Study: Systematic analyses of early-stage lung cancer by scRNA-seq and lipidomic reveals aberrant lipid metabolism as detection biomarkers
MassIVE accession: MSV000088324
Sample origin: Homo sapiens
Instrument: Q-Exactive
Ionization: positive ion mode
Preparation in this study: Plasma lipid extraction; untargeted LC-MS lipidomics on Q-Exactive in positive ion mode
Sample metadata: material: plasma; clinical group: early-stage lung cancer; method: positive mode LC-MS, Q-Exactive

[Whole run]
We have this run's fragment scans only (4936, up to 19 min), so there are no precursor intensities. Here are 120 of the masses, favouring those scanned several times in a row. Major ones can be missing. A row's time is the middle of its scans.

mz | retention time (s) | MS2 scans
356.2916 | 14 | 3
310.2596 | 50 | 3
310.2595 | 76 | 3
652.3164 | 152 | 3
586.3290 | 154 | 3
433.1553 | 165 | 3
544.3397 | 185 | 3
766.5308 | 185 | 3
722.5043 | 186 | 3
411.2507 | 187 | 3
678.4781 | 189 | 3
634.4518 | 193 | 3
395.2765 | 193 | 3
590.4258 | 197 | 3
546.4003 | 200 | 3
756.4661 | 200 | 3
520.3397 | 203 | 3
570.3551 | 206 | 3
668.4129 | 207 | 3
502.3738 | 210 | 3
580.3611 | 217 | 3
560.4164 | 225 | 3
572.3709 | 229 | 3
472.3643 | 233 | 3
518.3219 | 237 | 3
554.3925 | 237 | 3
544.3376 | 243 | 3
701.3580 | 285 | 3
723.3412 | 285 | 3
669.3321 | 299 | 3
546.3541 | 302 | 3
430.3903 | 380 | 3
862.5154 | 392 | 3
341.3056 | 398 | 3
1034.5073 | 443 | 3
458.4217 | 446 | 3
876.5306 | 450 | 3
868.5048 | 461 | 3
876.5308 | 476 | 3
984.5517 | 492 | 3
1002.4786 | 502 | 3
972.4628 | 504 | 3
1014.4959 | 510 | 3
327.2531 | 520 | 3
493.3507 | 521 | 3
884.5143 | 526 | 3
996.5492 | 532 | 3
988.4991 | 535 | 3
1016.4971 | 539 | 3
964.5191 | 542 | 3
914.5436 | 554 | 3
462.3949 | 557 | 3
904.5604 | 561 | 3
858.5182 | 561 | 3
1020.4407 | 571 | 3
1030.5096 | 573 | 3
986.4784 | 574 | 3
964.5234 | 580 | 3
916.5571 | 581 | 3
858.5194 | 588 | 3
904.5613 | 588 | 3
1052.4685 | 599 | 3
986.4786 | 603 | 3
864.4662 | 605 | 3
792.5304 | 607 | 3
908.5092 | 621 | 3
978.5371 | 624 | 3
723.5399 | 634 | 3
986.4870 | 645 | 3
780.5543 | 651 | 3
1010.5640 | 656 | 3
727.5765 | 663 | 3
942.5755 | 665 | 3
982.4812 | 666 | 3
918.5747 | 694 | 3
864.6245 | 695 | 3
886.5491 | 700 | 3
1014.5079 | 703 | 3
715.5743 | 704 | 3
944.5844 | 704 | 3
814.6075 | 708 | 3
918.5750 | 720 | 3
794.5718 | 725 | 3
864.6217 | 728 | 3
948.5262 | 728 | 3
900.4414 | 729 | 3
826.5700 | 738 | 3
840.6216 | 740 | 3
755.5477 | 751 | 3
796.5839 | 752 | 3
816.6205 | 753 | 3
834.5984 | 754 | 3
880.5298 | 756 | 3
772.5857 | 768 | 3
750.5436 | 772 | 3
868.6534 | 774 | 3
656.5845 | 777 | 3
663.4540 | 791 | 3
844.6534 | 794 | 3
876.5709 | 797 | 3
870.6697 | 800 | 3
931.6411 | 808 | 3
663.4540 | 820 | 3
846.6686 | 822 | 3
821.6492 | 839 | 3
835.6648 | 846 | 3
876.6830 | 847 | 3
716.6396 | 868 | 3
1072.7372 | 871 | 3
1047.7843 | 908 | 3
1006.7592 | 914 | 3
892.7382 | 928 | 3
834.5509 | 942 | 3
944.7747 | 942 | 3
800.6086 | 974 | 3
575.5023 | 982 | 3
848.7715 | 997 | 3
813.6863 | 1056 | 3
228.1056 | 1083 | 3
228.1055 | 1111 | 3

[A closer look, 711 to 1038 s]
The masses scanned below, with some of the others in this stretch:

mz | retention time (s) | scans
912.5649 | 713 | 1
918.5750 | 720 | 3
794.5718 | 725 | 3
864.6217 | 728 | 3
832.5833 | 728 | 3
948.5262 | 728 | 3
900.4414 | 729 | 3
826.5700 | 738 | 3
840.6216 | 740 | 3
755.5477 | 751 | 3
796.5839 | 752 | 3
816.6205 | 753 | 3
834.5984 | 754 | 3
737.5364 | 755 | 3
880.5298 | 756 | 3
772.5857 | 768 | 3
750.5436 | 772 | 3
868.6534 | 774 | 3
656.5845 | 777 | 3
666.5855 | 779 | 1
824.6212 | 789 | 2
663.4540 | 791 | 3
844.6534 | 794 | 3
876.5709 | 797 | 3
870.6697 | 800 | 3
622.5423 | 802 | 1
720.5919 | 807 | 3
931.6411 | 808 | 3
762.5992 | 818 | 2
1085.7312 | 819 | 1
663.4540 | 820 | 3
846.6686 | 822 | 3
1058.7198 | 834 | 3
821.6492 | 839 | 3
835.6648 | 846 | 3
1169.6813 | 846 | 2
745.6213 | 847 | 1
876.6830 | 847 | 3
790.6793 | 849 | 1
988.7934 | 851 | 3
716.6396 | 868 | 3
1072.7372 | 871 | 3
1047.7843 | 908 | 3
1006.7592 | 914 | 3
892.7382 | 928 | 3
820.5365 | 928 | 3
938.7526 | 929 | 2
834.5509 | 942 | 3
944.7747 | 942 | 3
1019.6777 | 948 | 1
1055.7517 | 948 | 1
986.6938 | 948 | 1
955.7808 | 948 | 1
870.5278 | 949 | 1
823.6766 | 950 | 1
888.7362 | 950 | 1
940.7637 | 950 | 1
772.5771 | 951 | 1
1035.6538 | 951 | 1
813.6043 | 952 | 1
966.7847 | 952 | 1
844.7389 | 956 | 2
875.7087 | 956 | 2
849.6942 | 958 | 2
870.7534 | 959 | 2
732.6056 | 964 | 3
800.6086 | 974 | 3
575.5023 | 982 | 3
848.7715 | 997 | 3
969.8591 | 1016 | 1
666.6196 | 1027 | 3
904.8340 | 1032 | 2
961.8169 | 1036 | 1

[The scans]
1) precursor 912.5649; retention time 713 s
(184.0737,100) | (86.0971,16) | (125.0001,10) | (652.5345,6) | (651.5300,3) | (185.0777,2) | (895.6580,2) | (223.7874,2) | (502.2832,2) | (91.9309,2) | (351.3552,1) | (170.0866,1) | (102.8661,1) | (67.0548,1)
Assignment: Ion formula probably C50H84NNaO10P+. This ion alone may not settle the call.

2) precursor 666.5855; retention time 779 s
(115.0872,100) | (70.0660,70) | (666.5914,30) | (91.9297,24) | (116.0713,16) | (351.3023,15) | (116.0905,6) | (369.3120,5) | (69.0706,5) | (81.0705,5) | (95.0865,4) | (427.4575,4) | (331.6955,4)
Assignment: C40H77N2O5+; most likely C40H76N2O5 as [M+H]+. No structure assigned. What was isolated is the M+1 isotope of that ion.

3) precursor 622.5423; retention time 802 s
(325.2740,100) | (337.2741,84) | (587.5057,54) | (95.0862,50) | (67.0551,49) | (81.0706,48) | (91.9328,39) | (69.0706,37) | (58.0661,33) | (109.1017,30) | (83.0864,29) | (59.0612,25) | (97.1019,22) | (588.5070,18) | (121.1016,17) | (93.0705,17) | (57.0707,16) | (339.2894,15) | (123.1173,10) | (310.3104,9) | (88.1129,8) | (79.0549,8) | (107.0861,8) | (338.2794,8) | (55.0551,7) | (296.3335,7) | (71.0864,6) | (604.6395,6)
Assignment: Fragment formulas: 587.5057 C38H67O4+, 337.2741 C21H37O3+, 325.2740 C20H37O3+, 95.0862 C7H11+, 81.0706 C6H9+, 67.0551 C5H7+. Ion formula C38H72NO5+; adduct and structure open. Likely class: Glycerolipids.

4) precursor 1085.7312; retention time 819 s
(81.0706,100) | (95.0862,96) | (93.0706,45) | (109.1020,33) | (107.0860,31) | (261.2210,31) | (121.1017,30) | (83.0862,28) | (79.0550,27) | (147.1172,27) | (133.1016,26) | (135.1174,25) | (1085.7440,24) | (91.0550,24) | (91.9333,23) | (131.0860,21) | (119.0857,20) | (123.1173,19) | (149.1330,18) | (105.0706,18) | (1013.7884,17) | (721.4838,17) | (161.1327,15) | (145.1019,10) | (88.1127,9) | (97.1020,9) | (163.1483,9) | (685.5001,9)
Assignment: Low-mass fragments fit 109.1020 C8H13+, 107.0860 C8H11+, 95.0862 C7H11+, 93.0706 C7H9+, 81.0706 C6H9+. No confident formula. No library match.

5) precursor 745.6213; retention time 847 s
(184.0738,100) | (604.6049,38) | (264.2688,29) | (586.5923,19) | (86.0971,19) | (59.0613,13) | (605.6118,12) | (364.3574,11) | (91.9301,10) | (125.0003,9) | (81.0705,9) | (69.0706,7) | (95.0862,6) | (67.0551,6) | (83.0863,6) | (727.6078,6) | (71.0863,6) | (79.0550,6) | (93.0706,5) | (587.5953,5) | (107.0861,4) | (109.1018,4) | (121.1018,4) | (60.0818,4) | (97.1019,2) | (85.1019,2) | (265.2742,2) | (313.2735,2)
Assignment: Ion formula C42H86N2O6P+; adduct and structure open.

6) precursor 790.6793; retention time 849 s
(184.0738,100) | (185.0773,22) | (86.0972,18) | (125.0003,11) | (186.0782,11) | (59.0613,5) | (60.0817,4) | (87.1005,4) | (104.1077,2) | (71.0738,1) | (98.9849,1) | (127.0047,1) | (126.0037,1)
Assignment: Ion formula probably C44H93N3O6P+. This ion alone may not settle the call.

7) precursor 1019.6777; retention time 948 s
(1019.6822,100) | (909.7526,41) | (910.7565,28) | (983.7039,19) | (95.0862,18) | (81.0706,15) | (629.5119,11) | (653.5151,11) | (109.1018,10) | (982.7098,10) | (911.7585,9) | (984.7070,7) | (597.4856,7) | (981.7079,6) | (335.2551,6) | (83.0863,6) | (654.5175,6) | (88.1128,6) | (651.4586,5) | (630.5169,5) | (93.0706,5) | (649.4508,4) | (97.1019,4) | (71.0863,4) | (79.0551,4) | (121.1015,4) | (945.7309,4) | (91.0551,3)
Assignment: Mass differences fit HCl to 983.7039. Low-mass fragments fit 109.1018 C8H13+, 95.0862 C7H11+, 88.1128 C5H14N+, 83.0863 C6H11+, 81.0706 C6H9+. No confident formula. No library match.

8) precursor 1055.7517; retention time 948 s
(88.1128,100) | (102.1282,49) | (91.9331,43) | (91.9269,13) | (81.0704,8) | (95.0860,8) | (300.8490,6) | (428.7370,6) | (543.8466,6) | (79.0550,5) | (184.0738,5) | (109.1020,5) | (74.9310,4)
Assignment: Low-mass fragments fit 102.1282 C6H16N+, 95.0860 C7H11+, 88.1128 C5H14N+, 81.0704 C6H9+, 79.0550 C6H7+. No confident formula. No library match.

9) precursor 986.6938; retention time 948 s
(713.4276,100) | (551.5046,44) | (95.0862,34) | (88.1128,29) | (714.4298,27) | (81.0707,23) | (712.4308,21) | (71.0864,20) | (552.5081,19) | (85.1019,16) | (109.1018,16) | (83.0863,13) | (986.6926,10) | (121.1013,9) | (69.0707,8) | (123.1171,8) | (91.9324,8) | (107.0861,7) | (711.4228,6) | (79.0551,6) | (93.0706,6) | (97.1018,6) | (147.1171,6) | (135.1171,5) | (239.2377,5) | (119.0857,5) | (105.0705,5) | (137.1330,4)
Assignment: Low-mass fragments fit 95.0862 C7H11+, 88.1128 C5H14N+, 85.1019 C6H13+, 81.0707 C6H9+, 71.0864 C5H11+. No confident formula. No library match.

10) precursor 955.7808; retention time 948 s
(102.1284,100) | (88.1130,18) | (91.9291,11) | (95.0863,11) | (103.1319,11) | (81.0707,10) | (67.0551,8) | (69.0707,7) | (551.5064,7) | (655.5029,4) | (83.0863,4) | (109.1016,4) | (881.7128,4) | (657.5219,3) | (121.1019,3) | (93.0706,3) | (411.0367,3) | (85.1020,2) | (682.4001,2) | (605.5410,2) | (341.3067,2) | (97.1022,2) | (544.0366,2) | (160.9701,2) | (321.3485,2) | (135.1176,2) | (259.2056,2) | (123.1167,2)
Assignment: Low-mass fragments fit 102.1284 C6H16N+, 95.0863 C7H11+, 88.1130 C5H14N+, 81.0707 C6H9+, 67.0551 C5H7+. No confident formula. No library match.

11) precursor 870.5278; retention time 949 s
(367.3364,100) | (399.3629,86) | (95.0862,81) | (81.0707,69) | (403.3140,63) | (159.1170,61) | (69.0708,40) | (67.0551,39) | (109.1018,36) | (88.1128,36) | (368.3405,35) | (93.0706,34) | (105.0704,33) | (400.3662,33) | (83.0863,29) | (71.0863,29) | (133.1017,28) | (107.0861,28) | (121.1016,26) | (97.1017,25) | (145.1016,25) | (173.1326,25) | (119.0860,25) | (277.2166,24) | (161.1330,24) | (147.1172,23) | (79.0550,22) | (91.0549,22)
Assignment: Ion formula probably C47H78NNaO10P+. This ion alone may not settle the call.

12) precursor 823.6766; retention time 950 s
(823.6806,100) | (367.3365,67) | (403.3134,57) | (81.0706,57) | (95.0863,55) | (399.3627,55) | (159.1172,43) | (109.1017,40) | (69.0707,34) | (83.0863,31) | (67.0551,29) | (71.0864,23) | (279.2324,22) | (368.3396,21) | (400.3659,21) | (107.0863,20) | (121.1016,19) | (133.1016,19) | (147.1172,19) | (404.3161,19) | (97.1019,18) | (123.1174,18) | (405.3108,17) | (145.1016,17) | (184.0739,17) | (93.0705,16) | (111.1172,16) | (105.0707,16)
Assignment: Ion formula probably C51H92NaO6+.

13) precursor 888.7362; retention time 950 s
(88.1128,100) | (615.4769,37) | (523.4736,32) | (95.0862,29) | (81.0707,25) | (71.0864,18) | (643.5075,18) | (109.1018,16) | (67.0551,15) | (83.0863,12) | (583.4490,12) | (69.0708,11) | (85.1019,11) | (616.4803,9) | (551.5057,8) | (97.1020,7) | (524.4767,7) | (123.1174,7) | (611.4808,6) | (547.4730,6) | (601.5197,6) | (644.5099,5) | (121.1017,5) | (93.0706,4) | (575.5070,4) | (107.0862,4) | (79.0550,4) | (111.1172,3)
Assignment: Low-mass fragments fit 109.1018 C8H13+, 95.0862 C7H11+, 88.1128 C5H14N+, 81.0707 C6H9+, 71.0864 C5H11+. No confident formula. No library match.

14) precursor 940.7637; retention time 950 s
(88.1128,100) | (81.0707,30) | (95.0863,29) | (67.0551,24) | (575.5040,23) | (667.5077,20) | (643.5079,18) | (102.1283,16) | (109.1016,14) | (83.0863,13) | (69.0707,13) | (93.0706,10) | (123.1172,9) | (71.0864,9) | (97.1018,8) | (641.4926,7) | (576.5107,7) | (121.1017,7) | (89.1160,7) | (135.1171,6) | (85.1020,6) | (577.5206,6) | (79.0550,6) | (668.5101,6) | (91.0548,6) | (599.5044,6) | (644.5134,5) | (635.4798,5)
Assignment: Low-mass fragments fit 102.1283 C6H16N+, 95.0863 C7H11+, 88.1128 C5H14N+, 81.0707 C6H9+, 67.0551 C5H7+. No confident formula. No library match.

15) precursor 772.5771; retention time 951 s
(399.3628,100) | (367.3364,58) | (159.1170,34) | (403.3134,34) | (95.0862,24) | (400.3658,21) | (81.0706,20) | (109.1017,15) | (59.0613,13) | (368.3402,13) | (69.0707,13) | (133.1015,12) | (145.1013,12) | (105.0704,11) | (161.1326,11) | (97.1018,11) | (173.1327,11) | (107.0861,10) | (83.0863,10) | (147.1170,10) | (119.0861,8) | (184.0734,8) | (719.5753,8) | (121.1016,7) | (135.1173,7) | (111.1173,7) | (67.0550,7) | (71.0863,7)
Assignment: Low-mass fragments fit 109.1017 C8H13+, 95.0862 C7H11+, 81.0706 C6H9+, 69.0707 C5H9+, 59.0613 C2H7N2+. No confident formula. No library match.

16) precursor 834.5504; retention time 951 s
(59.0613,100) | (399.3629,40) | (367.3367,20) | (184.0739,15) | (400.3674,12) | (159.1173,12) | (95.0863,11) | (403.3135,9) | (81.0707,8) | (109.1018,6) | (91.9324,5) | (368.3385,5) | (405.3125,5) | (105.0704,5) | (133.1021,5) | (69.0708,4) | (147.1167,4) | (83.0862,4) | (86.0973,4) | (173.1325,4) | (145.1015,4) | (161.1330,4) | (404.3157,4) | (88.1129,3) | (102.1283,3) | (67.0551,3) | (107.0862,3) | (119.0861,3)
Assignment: Low-mass fragments fit 109.1018 C8H13+, 95.0863 C7H11+, 81.0707 C6H9+, 59.0613 C2H7N2+. No confident formula. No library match.

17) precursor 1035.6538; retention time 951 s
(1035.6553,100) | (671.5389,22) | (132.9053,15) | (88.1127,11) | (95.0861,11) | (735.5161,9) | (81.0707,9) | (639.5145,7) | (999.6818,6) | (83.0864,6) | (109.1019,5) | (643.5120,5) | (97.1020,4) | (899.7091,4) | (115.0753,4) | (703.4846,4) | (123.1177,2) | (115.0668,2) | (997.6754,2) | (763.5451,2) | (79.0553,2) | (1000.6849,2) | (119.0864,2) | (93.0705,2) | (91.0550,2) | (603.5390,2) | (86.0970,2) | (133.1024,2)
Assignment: Mass differences fit HCl to 999.6818. Low-mass fragments fit 109.1019 C8H13+, 95.0861 C7H11+, 88.1127 C5H14N+, 83.0864 C6H11+, 81.0707 C6H9+. No confident formula. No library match.

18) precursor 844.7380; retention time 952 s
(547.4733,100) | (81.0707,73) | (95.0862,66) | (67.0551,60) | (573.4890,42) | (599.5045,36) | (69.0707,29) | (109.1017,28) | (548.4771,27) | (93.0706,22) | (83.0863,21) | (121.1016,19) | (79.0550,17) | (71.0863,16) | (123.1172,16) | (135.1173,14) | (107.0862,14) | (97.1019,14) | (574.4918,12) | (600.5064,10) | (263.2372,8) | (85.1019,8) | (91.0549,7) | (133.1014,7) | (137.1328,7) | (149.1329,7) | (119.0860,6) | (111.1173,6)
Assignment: Lipid: TG 50:4 (C53H94O6, [M+NH4]+). Sum composition; the individual chains are not resolved.

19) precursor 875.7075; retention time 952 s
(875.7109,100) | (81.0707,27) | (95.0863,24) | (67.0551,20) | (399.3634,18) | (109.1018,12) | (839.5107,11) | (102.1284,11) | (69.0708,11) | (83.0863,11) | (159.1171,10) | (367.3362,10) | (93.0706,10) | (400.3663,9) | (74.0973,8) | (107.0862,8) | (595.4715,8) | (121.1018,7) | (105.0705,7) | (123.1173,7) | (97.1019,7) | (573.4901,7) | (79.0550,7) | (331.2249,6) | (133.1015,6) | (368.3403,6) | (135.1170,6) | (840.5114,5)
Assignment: C55H96NaO6+; most likely C55H96O6 as [M+Na]+. No structure assigned. Likely class: Glycerolipids. A better scan would help confirm this.

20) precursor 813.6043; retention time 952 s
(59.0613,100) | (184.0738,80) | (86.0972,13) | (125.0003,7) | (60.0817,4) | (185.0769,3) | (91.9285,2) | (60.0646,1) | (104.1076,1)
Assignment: Low-mass fragments fit 86.0972 C5H12N+, 59.0613 C2H7N2+. No confident formula. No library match.

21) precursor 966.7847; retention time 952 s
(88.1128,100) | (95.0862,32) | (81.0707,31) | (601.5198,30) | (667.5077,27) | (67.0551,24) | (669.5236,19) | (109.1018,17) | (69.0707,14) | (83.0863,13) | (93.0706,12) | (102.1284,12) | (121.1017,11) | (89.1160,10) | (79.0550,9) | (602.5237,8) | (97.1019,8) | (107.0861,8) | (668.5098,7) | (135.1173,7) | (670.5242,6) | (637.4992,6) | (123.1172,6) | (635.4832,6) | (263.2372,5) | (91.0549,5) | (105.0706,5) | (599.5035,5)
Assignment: Ion formula probably C59H109KNO6+. This ion alone may not settle the call.

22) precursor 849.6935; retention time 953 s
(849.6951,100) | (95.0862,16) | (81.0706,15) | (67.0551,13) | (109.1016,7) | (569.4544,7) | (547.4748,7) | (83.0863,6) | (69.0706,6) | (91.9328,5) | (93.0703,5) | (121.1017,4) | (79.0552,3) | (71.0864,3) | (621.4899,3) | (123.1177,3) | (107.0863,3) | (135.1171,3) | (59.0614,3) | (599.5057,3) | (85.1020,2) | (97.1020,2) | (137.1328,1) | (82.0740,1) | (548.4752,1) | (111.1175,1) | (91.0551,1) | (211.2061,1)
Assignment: Comes out with scan 18, and the two masses fit one molecule, C53H94O6, as [M+NH4]+ there and [M+Na]+ here. That would make the ion C53H94NaO6+.

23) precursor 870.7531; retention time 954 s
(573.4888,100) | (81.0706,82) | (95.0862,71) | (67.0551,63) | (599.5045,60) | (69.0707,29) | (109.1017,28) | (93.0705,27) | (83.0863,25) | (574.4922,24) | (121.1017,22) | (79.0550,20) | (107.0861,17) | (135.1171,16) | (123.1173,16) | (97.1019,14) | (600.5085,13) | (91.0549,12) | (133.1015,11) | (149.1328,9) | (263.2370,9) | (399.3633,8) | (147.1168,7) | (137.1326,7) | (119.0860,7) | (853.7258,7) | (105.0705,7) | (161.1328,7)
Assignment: Elutes with scan 19, and the two masses fit one molecule, C55H96O6, as [M+Na]+ there and [M+NH4]+ here. Lipid: TG 52:5 (C55H96O6, [M+NH4]+).

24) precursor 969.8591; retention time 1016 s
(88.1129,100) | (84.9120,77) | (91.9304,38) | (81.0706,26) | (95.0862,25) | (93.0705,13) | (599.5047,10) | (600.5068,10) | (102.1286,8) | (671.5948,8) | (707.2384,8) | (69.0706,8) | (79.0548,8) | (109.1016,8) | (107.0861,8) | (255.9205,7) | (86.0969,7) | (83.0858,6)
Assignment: Ion formula C61H113N2O6+; adduct and structure open. This ion alone may not settle the call.

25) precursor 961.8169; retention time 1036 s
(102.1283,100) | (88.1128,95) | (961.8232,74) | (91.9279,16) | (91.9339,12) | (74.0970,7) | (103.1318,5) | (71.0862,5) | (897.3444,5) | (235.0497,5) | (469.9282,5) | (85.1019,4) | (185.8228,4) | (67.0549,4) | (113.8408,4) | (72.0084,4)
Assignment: Ion formula C61H110NaO6+; adduct and structure open. A better scan would help confirm this. Some main peaks are unassigned, so the spectrum may be mixed.

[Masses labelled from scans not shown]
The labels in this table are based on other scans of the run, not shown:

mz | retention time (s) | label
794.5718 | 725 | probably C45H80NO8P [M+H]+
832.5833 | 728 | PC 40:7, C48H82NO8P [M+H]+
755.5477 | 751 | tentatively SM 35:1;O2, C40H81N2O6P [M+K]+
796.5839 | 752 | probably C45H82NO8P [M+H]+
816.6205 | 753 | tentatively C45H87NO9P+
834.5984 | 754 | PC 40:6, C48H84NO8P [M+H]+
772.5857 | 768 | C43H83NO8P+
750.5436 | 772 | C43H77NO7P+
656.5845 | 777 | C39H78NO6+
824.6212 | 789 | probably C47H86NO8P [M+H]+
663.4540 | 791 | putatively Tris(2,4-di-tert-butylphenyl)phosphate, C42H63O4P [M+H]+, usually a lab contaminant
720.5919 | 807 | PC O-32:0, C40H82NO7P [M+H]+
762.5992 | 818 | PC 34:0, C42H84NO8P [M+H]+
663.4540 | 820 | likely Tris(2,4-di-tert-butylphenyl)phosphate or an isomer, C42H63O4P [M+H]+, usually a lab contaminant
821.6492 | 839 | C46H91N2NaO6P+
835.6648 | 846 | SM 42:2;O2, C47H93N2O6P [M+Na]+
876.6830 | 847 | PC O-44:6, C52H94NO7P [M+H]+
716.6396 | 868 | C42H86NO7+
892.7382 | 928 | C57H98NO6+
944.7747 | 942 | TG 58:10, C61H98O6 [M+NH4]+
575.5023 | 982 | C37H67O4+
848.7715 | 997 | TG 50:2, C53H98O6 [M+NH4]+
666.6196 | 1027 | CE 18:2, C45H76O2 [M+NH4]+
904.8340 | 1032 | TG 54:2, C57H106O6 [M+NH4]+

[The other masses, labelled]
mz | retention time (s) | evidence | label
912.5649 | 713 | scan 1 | tentatively C50H84NNaO10P+
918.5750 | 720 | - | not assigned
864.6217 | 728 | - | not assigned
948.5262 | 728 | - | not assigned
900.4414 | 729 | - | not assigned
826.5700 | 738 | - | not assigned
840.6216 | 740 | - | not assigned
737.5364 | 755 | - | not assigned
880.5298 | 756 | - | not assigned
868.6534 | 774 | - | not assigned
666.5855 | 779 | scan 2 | perhaps an isotope peak of C40H77N2O5+
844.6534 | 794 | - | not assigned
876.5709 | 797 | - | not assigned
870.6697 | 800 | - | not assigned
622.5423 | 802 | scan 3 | C38H72NO5+
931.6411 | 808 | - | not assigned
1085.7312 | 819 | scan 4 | not assigned
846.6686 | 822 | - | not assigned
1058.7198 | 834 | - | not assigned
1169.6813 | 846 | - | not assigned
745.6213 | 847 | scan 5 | C42H86N2O6P+
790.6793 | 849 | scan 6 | tentatively C44H93N3O6P+
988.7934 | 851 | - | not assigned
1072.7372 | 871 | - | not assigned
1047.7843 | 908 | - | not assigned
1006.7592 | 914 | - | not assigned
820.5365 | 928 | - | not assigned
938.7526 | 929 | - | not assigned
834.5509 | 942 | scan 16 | not assigned
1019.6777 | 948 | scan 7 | not assigned
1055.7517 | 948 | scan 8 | not assigned
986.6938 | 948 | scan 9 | not assigned
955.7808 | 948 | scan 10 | not assigned
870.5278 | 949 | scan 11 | tentatively C47H78NNaO10P+
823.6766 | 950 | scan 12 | tentatively C51H92NaO6+
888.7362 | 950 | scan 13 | not assigned
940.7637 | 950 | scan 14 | not assigned
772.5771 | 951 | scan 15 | not assigned
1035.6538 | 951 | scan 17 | not assigned
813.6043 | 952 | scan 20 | not assigned
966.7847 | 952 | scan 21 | tentatively C59H109KNO6+
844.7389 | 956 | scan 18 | TG 50:4, C53H94O6 [M+NH4]+
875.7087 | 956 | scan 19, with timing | probably [M+Na]+ of the molecule that gives 870.7534 (TG 52:5)
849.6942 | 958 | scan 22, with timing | probably [M+Na]+ of the molecule that gives 844.7389 (TG 50:4)
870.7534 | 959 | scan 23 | TG 52:5, C55H96O6 [M+NH4]+
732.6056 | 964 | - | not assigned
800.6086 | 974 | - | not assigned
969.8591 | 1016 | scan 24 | probably C61H113N2O6+
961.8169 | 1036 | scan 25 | probably C61H110NaO6+ (the spectrum may be mixed)

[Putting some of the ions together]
- At 956 s, 2 masses probably come from one molecule, TG 50:4 (C53H94O6): 844.7389 [M+NH4]+ and 849.6942 [M+Na]+.
- At 959 s, 2 masses probably come from one molecule, TG 52:5 (C55H96O6): 870.7534 [M+NH4]+ and 875.7087 [M+Na]+.